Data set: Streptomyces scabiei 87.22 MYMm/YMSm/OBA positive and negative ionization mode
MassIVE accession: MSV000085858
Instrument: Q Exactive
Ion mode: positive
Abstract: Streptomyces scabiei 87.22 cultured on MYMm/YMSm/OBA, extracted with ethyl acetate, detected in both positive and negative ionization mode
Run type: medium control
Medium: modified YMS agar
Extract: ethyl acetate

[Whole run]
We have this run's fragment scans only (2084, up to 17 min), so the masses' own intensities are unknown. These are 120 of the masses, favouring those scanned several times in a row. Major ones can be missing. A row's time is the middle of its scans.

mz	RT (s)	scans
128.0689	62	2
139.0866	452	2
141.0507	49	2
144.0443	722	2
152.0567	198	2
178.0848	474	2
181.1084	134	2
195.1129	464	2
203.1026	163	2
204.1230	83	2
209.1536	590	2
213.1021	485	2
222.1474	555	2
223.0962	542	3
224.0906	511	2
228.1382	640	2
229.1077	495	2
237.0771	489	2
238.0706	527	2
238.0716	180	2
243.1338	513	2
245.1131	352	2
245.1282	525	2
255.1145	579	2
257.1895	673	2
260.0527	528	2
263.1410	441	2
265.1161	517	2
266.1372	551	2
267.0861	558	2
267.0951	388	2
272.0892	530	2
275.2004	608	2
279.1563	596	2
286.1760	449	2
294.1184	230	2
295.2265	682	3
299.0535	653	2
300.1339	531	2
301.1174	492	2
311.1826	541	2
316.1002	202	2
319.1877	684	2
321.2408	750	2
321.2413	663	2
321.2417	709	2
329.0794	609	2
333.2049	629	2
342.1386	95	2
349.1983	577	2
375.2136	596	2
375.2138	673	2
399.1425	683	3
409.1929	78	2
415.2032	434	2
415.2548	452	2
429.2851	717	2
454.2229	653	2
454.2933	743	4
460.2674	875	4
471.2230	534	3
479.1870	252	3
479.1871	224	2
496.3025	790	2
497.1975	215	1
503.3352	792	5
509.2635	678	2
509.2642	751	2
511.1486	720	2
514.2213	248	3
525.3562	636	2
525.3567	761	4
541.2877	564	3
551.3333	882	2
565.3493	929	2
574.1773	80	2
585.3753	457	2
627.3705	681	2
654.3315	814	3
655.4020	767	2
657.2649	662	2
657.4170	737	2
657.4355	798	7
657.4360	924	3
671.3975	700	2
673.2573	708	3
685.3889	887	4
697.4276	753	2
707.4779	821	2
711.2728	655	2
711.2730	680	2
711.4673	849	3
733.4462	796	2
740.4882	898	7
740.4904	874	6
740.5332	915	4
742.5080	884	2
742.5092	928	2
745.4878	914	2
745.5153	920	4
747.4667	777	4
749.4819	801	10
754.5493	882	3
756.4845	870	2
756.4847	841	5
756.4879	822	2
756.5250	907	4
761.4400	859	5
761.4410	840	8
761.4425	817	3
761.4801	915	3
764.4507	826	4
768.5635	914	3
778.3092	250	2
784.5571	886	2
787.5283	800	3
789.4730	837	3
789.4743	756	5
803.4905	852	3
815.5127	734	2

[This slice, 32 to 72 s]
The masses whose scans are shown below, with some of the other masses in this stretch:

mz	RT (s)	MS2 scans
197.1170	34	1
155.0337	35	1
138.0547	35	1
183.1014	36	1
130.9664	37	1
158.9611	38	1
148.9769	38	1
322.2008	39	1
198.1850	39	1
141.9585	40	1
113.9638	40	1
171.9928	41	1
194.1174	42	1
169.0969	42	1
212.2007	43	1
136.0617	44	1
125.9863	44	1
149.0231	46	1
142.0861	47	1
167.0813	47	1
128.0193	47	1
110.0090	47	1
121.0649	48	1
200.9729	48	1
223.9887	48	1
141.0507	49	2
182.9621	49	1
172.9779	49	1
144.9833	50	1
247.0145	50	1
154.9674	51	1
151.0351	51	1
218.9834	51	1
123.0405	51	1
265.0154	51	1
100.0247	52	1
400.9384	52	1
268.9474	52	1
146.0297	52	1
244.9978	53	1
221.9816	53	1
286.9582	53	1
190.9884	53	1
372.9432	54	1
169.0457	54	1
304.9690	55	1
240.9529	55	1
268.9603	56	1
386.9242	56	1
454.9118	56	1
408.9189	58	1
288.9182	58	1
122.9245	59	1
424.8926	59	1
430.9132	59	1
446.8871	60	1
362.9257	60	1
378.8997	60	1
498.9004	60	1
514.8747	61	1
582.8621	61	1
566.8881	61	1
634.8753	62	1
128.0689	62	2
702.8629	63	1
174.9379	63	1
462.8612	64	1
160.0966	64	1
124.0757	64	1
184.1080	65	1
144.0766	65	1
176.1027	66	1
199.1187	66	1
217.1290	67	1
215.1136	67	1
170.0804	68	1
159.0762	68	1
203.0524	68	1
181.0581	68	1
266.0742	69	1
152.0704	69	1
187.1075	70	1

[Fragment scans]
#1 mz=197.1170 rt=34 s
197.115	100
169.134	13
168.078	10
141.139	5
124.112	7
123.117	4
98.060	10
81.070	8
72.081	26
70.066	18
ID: Neutral losses: C2H2O3 to 123.117. Low-mass fragments fit 124.112 C8H14N+, 123.117 C9H15+, 81.070 C6H9+.

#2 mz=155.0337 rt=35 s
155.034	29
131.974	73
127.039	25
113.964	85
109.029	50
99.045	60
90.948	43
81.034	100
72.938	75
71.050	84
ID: Neutral losses: CO to 127.039, CH2O2 to 109.029, C2H2O3 to 81.034. Low-mass fragments fit 127.039 C6H7O3+, 109.029 C6H5O2+, 99.045 C5H7O2+, 81.034 C5H5O+.

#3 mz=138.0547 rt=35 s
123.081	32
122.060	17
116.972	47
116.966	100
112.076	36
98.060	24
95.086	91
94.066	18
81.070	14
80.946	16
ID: Tentative composition C7H8NO2+. Much of the strong signal is not assigned to this ion.

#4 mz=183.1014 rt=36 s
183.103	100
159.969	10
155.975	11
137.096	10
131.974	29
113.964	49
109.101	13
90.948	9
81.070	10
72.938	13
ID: Likely formula C10H14O3 ([M+H]+, ion C10H15O3+).

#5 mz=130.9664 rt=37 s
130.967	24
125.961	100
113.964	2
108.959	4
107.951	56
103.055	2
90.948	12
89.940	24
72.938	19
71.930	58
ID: Likely inorganic or metal-containing ion.

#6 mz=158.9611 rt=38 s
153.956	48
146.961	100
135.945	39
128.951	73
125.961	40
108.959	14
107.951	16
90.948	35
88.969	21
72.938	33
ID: Likely inorganic or metal-containing ion.

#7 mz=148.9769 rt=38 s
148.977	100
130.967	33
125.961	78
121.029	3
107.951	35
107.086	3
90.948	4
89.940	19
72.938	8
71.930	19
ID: Likely inorganic or metal-containing ion.

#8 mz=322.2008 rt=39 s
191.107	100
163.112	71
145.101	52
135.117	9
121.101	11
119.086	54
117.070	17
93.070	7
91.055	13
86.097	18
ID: [M+H]+ of C18H27NO4; probably CFA-L-isoleucine, CCC1C=C(C(=O)NC(C(=O)O)C(C)CC)C2CCC(=O)C2C1 or a near isomer.
Chance of each structure for C18H27NO4 [M+H]+:
CFA-L-isoleucine, CCC1C=C(C(=O)NC(C(=O)O)C(C)CC)C2CCC(=O)C2C1: 44%
something else: 56%
Annotated peaks:
191.107 = C12H15O2+ loss of C6H13NO2
163.112 = C11H15O+ loss of C7H13NO3
145.101 = C11H13+ loss of C7H15NO4
135.117 = C10H15+ loss of C8H13NO4
121.101 = C9H13+
119.086 = C9H11+
117.070 = C9H9+
93.070 = C7H9+
91.055 = C7H7+
86.097 = C5H12N+

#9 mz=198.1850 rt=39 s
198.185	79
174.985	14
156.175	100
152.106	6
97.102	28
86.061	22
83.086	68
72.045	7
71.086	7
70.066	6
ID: Likely formula C12H23NO ([M+H]+, ion C12H24NO+).
Annotated peaks:
198.185 = C12H24NO+ (precursor)
156.175 = C10H22N+ loss of C2H2O
97.102 = C7H13+ loss of C5H11NO
86.061 = C4H8NO+ loss of C8H16
83.086 = C6H11+ loss of C6H13NO
72.045 = C3H6NO+ loss of C9H18
71.086 = C5H11+ loss of C7H13NO
70.066 = C4H8N+ loss of C8H16O

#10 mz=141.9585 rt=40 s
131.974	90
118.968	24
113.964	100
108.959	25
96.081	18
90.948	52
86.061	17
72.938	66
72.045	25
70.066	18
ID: Likely inorganic or metal-containing ion.

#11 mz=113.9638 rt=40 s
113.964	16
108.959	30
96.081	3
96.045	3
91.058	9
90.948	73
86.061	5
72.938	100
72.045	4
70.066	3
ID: Likely iron adduct ion: FeC2H4NO+.

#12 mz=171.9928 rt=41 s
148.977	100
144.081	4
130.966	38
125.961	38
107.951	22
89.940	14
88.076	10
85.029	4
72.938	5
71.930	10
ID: Likely inorganic or metal-containing ion.

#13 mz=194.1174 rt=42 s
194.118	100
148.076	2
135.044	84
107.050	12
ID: Tentatively (4-carboxyphenyl)methyl-trimethylazanium, C[N+](C)(C)Cc1ccc(C(=O)O)cc1 or a related isomer (C11H16NO2, [M]+).
Chance of each structure for C11H16NO2 [M]+:
(4-carboxyphenyl)methyl-trimethylazanium, C[N+](C)(C)Cc1ccc(C(=O)O)cc1: 34%
(3-carboxyphenyl)methyl-trimethylazanium, C[N+](C)(C)Cc1cccc(C(=O)O)c1: 6%
something else: 60%
Annotated peaks:
194.118 = C11H16NO2+ (precursor)
135.044 = C8H7O2+ loss of C3H9N
107.050 = C7H7O+ loss of C4H9NO

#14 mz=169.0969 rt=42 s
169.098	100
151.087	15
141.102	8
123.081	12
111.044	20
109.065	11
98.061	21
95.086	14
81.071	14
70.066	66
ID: Tentatively Cyclo(-Ala-Pro), CC1N=C(O)C2CCCN2C1=O or a related isomer (C8H12N2O2, [M+H]+).
Chance of each structure for C8H12N2O2 [M+H]+:
Cyclo(-Ala-Pro), CC1N=C(O)C2CCCN2C1=O: 36%
something else: 64%
Annotated peaks:
169.098 = C8H13N2O2+ (precursor)
151.087 = C8H11N2O+ loss of H2O
141.102 = C7H13N2O+ loss of CO
111.044 = C6H7O2+ loss of C2H6N2
109.065 = C7H9O+ loss of CH4N2O
98.061 = C5H8NO+ loss of C3H5NO
95.086 = C7H11+ loss of CH2N2O2
81.071 = C6H9+ loss of C2H4N2O2
70.066 = C4H8N+ loss of C4H5NO2

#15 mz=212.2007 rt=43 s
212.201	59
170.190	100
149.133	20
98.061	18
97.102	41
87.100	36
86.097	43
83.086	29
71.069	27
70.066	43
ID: Likely formula C13H25NO ([M+H]+, ion C13H26NO+).
Annotated peaks:
212.201 = C13H26NO+ (precursor)
170.190 = C11H24N+ loss of C2H2O
149.133 = C11H17+
98.061 = C5H8NO+ loss of C8H18
97.102 = C7H13+ loss of C6H13NO
86.097 = C5H12N+ loss of C8H14O
83.086 = C6H11+ loss of C7H15NO
70.066 = C4H8N+ loss of C9H18O

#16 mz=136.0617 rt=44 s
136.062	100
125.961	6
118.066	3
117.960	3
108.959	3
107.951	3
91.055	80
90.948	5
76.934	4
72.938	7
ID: Tentative composition C5H6N5+.

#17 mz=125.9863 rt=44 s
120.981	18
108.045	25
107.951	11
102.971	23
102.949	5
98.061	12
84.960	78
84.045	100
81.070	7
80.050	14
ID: Likely calcium adduct ion: CaC3H4NO2+.

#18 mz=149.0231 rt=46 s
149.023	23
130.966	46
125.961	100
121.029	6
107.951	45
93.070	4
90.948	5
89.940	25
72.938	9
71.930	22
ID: Likely inorganic or metal-containing ion.

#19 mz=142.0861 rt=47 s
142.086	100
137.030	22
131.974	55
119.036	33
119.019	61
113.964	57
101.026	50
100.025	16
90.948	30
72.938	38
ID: Tentative composition C7H12NO2+. A better scan would help confirm this. Much of the strong signal is not assigned to this ion.

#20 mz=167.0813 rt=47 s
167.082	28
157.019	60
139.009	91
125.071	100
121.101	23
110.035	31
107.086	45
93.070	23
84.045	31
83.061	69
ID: Composition C8H11N2O2+; not identified further.

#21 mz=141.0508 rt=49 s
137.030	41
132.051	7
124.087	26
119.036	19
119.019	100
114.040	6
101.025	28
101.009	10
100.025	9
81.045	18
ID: Unassigned.

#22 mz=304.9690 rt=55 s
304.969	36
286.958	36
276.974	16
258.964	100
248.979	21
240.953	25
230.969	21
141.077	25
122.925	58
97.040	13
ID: Likely inorganic or metal-containing ion.

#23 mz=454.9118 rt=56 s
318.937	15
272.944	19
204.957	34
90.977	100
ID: Likely inorganic or metal-containing ion.

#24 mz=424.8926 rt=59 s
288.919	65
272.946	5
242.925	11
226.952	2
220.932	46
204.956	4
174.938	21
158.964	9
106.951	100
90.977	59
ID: Likely inorganic or metal-containing ion.

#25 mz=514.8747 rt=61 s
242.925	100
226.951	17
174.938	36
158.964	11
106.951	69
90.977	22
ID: Likely inorganic or metal-containing ion.

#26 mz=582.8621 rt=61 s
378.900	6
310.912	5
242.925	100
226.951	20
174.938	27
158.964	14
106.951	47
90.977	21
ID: Likely inorganic or metal-containing ion.

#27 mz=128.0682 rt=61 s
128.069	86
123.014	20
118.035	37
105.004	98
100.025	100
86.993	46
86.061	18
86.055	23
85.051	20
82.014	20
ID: Likely magnesium adduct ion: MgC5H12O2+.

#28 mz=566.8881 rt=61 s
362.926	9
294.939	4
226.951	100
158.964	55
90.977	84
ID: Likely salt cluster ion.

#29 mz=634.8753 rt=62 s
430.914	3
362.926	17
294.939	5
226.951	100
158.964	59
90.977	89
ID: Likely salt cluster ion.

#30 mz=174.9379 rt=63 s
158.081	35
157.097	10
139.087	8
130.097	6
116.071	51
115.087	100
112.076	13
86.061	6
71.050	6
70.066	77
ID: Likely salt cluster ion: C2H2O4Na2K+. A better scan would help confirm this.

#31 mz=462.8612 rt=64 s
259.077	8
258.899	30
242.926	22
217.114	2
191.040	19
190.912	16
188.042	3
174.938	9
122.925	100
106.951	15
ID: Likely inorganic or metal-containing ion.

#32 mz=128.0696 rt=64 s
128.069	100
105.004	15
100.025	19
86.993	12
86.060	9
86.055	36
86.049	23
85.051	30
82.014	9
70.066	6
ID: Neutral losses: C2H2O to 86.060. Low-mass fragments fit 86.060 C4H8NO+.

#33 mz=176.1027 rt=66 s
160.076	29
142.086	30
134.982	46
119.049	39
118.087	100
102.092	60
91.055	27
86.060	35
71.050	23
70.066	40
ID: Tentatively 5-hydroxyectoine, CC1=NC(C(=O)O)C(O)CN1 (C6H10N2O3, [M+NH4]+). This ion alone may not settle the call.
Annotated peaks:
118.087 = C5H12NO2+ loss of CH2N2O
102.092 = C5H12NO+ loss of CH2N2O2
86.060 = C4H8NO+ loss of C2H6N2O2
71.050 = C4H7O+ loss of C2H7N3O2
70.066 = C4H8N+ loss of C2H6N2O3

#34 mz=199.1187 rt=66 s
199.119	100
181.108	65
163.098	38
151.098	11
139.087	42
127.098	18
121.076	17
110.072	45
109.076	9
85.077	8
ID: Composition C8H15N4O2+; not identified further.
Annotated peaks:
199.119 = C8H15N4O2+ (precursor)
181.108 = C8H13N4O+ loss of H2O
163.098 = C8H11N4+ loss of 2 H2O
151.098 = C7H11N4+ loss of CH4O2
139.087 = C7H11N2O+ loss of CH4N2O
127.098 = C5H11N4+ loss of C3H4O2
121.076 = C7H9N2+ loss of CH6N2O2
110.072 = C5H8N3+ loss of C3H7NO2
109.076 = C6H9N2+ loss of C2H6N2O2
85.077 = C4H9N2+ loss of C4H6N2O2

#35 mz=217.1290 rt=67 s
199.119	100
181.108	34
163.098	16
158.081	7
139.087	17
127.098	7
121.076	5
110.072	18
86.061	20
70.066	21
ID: Composition C8H17N4O3+; not identified further. This ion alone may not settle the call.
Annotated peaks:
199.119 = C8H15N4O2+ loss of H2O
181.108 = C8H13N4O+ loss of 2 H2O
163.098 = C8H11N4+ loss of 3 H2O
158.081 = C7H12NO3+ loss of CH5N3
139.087 = C7H11N2O+ loss of CH6N2O2
127.098 = C5H11N4+ loss of C3H6O3
121.076 = C7H9N2+
110.072 = C5H8N3+ loss of C3H9NO3
86.061 = C4H8NO+ loss of C4H9N3O2
70.066 = C4H8N+ loss of C4H9N3O3

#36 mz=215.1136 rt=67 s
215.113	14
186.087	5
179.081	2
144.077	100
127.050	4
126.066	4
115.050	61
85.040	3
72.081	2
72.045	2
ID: Likely formula C8H14N4O3 ([M+H]+, ion C8H15N4O3+).
Annotated peaks:
215.113 = C8H15N4O3+ (precursor)
186.087 = C7H12N3O3+ loss of CH3N
144.077 = C5H10N3O2+ loss of C3H5NO
115.050 = C4H7N2O2+ loss of C4H8N2O

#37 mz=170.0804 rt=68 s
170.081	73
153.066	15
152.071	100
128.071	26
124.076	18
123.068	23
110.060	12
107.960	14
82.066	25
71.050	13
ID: Likely formula C8H11NO3 ([M+H]+, ion C8H12NO3+).
Annotated peaks:
170.081 = C8H12NO3+ (precursor)
152.071 = C8H10NO2+ loss of H2O
128.071 = C6H10NO2+ loss of C2H2O
124.076 = C7H10NO+ loss of CH2O2
123.068 = C7H9NO+•
110.060 = C6H8NO+ loss of C2H4O2
82.066 = C5H8N+ loss of C3H4O3
71.050 = C4H7O+ loss of C4H5NO2

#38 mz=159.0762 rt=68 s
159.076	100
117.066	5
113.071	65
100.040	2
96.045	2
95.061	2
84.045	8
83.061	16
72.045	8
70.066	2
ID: Comes out with scan 33, and the two masses fit one molecule, C6H10N2O3, as [M+NH4]+ there and [M+H]+ here. C6H10N2O3, seen as [M+H]+. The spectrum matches 5-hydroxyectoine, CC1=NC(C(=O)O)C(O)CN1 (MSI level 2).
Annotated peaks:
159.076 = C6H11N2O3+ (precursor)
117.066 = C4H9N2O2+ loss of C2H2O
113.071 = C5H9N2O+ loss of CH2O2
100.040 = C4H6NO2+ loss of C2H5NO
96.045 = C5H6NO+ loss of CH5NO2
95.061 = C5H7N2+ loss of CH2O2 + H2O
84.045 = C4H6NO+ loss of C2H5NO2
83.061 = C4H7N2+ loss of C2H4O3
72.045 = C3H6NO+ loss of C3H5NO2

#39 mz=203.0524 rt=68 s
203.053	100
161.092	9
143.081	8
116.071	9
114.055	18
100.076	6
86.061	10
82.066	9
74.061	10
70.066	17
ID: Not annotated.

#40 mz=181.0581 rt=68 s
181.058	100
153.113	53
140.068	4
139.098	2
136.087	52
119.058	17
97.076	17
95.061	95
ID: Elutes with scan 38, and together they fit one molecule, C6H10N2O3, as [M+H]+ there and [M+Na]+ here. Likely 5-hydroxyectoine, CC1=NC(C(=O)O)C(O)CN1 (C6H10N2O3, [M+Na]+). This ion alone may not settle the call.
Annotated peaks:
181.058 = C6H10N2NaO3+ (precursor)
119.058 = C5H8N2Na+ loss of CH2O3
97.076 = C5H9N2+ loss of CHNaO3
95.061 = C5H7N2+ loss of CH3NaO3

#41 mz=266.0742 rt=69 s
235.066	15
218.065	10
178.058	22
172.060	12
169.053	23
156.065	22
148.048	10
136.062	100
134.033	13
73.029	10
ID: Neutral losses: C5H8O4 to 134.033. Low-mass fragments fit 156.065 C7H10NO3+, 136.062 C5H6N5+. Possible markers: 136.062 (protonated adenine).

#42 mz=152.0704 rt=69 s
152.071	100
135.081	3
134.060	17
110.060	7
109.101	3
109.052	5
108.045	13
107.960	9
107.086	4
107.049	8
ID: Composition C8H10NO2+; not identified further.
Annotated peaks:
152.071 = C8H10NO2+ (precursor)
134.060 = C8H8NO+ loss of H2O
110.060 = C6H8NO+ loss of C2H2O
109.052 = C6H7NO+•
108.045 = C6H6NO+ loss of C2H4O
107.049 = C7H7O+ loss of CH3NO

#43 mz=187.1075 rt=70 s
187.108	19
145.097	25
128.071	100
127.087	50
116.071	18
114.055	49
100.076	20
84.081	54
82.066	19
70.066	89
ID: Composition C8H15N2O3+; not identified further.
Annotated peaks:
187.108 = C8H15N2O3+ (precursor)
145.097 = C6H13N2O2+ loss of C2H2O
128.071 = C6H10NO2+ loss of C2H5NO
127.087 = C6H11N2O+ loss of C2H4O2
116.071 = C5H10NO2+ loss of C3H5NO
114.055 = C5H8NO2+ loss of C3H7NO
100.076 = C5H10NO+ loss of C3H5NO2
84.081 = C5H10N+ loss of C3H5NO3
82.066 = C5H8N+ loss of C3H7NO3
70.066 = C4H8N+ loss of C4H7NO3

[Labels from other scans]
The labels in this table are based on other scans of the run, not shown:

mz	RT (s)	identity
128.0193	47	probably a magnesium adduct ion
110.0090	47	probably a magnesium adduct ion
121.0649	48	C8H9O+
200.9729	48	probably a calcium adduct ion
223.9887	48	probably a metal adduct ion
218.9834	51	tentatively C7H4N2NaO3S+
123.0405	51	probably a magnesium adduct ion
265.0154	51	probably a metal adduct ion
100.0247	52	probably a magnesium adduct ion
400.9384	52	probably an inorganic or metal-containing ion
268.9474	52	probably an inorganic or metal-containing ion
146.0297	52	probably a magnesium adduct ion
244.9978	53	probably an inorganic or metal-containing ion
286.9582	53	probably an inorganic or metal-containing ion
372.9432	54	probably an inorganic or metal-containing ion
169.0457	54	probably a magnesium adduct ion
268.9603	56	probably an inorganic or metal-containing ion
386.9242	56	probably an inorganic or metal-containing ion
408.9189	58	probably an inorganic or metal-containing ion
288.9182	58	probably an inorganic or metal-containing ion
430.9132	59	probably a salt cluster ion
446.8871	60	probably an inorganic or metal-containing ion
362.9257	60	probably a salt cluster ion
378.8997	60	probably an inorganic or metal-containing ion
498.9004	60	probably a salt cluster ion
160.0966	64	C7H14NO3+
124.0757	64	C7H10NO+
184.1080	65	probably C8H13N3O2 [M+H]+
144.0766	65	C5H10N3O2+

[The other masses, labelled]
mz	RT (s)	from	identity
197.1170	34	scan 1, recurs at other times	unknown (perhaps background, or a peak's tail)
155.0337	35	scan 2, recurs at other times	unknown (perhaps background, or a peak's tail)
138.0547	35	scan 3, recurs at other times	tentatively C7H8NO2+ (the spectrum may be mixed) (perhaps background, or a peak's tail)
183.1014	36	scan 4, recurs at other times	probably C10H14O3 [M+H]+ (perhaps background, or a peak's tail)
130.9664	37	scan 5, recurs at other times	probably an inorganic or metal-containing ion (perhaps background, or a peak's tail)
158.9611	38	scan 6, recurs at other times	probably an inorganic or metal-containing ion (perhaps background, or a peak's tail)
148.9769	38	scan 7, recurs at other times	probably an inorganic or metal-containing ion (perhaps background, or a peak's tail)
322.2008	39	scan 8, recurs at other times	likely CFA-L-isoleucine or an isomer, C18H27NO4 [M+H]+ (perhaps background, or a peak's tail)
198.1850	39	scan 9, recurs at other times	probably C12H23NO [M+H]+ (perhaps background, or a peak's tail)
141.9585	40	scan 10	probably an inorganic or metal-containing ion
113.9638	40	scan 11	probably an iron adduct ion
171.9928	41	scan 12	probably an inorganic or metal-containing ion
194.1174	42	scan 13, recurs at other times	tentatively (4-carboxyphenyl)methyl-trimethylazanium or an isomer, C11H16NO2 [M]+, usually a lab contaminant (perhaps background, or a peak's tail)
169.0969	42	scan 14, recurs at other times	tentatively Cyclo(-Ala-Pro) or an isomer, C8H12N2O2 [M+H]+ (perhaps background, or a peak's tail)
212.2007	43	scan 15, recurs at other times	probably C13H25NO [M+H]+ (perhaps background, or a peak's tail)
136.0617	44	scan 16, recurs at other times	tentatively C5H6N5+ (perhaps background, or a peak's tail)
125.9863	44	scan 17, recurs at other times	probably a calcium adduct ion (perhaps background, or a peak's tail)
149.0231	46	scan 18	probably an inorganic or metal-containing ion
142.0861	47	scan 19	tentatively C7H12NO2+ (the spectrum may be mixed)
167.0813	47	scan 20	probably C8H11N2O2+
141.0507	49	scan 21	unknown
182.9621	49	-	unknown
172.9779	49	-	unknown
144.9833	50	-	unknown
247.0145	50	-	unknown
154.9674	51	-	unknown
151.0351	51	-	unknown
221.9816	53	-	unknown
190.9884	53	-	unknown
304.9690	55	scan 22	probably an inorganic or metal-containing ion
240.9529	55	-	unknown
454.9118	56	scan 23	probably an inorganic or metal-containing ion
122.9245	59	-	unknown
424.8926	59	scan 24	probably an inorganic or metal-containing ion
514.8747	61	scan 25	probably an inorganic or metal-containing ion
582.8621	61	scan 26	probably an inorganic or metal-containing ion
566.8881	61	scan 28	probably a salt cluster ion
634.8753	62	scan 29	probably a salt cluster ion
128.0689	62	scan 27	probably a magnesium adduct ion
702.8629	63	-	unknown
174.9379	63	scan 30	probably a salt cluster ion
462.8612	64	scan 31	probably an inorganic or metal-containing ion
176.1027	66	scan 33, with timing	probably [M+NH4]+ of the molecule that gives 159.0762 (putatively 5-hydroxyectoine)
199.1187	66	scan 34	C8H15N4O2+
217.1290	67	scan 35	probably C8H17N4O3+
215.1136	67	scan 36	probably C8H14N4O3 [M+H]+
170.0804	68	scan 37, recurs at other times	probably C8H11NO3 [M+H]+ (perhaps background, or a peak's tail)
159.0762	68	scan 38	putatively 5-hydroxyectoine, C6H10N2O3 [M+H]+
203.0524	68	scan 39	unknown
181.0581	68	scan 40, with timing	probably [M+Na]+ of the molecule that gives 159.0762 (putatively 5-hydroxyectoine)
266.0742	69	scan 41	unknown
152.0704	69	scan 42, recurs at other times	C8H10NO2+ (perhaps background, or a peak's tail)
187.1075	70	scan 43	C8H15N2O3+

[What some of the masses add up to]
- At 68 s, 3 masses probably come from one molecule, putatively 5-hydroxyectoine (C6H10N2O3): 159.0762 [M+H]+, 181.0581 [M+Na]+ and 176.1027 [M+NH4]+.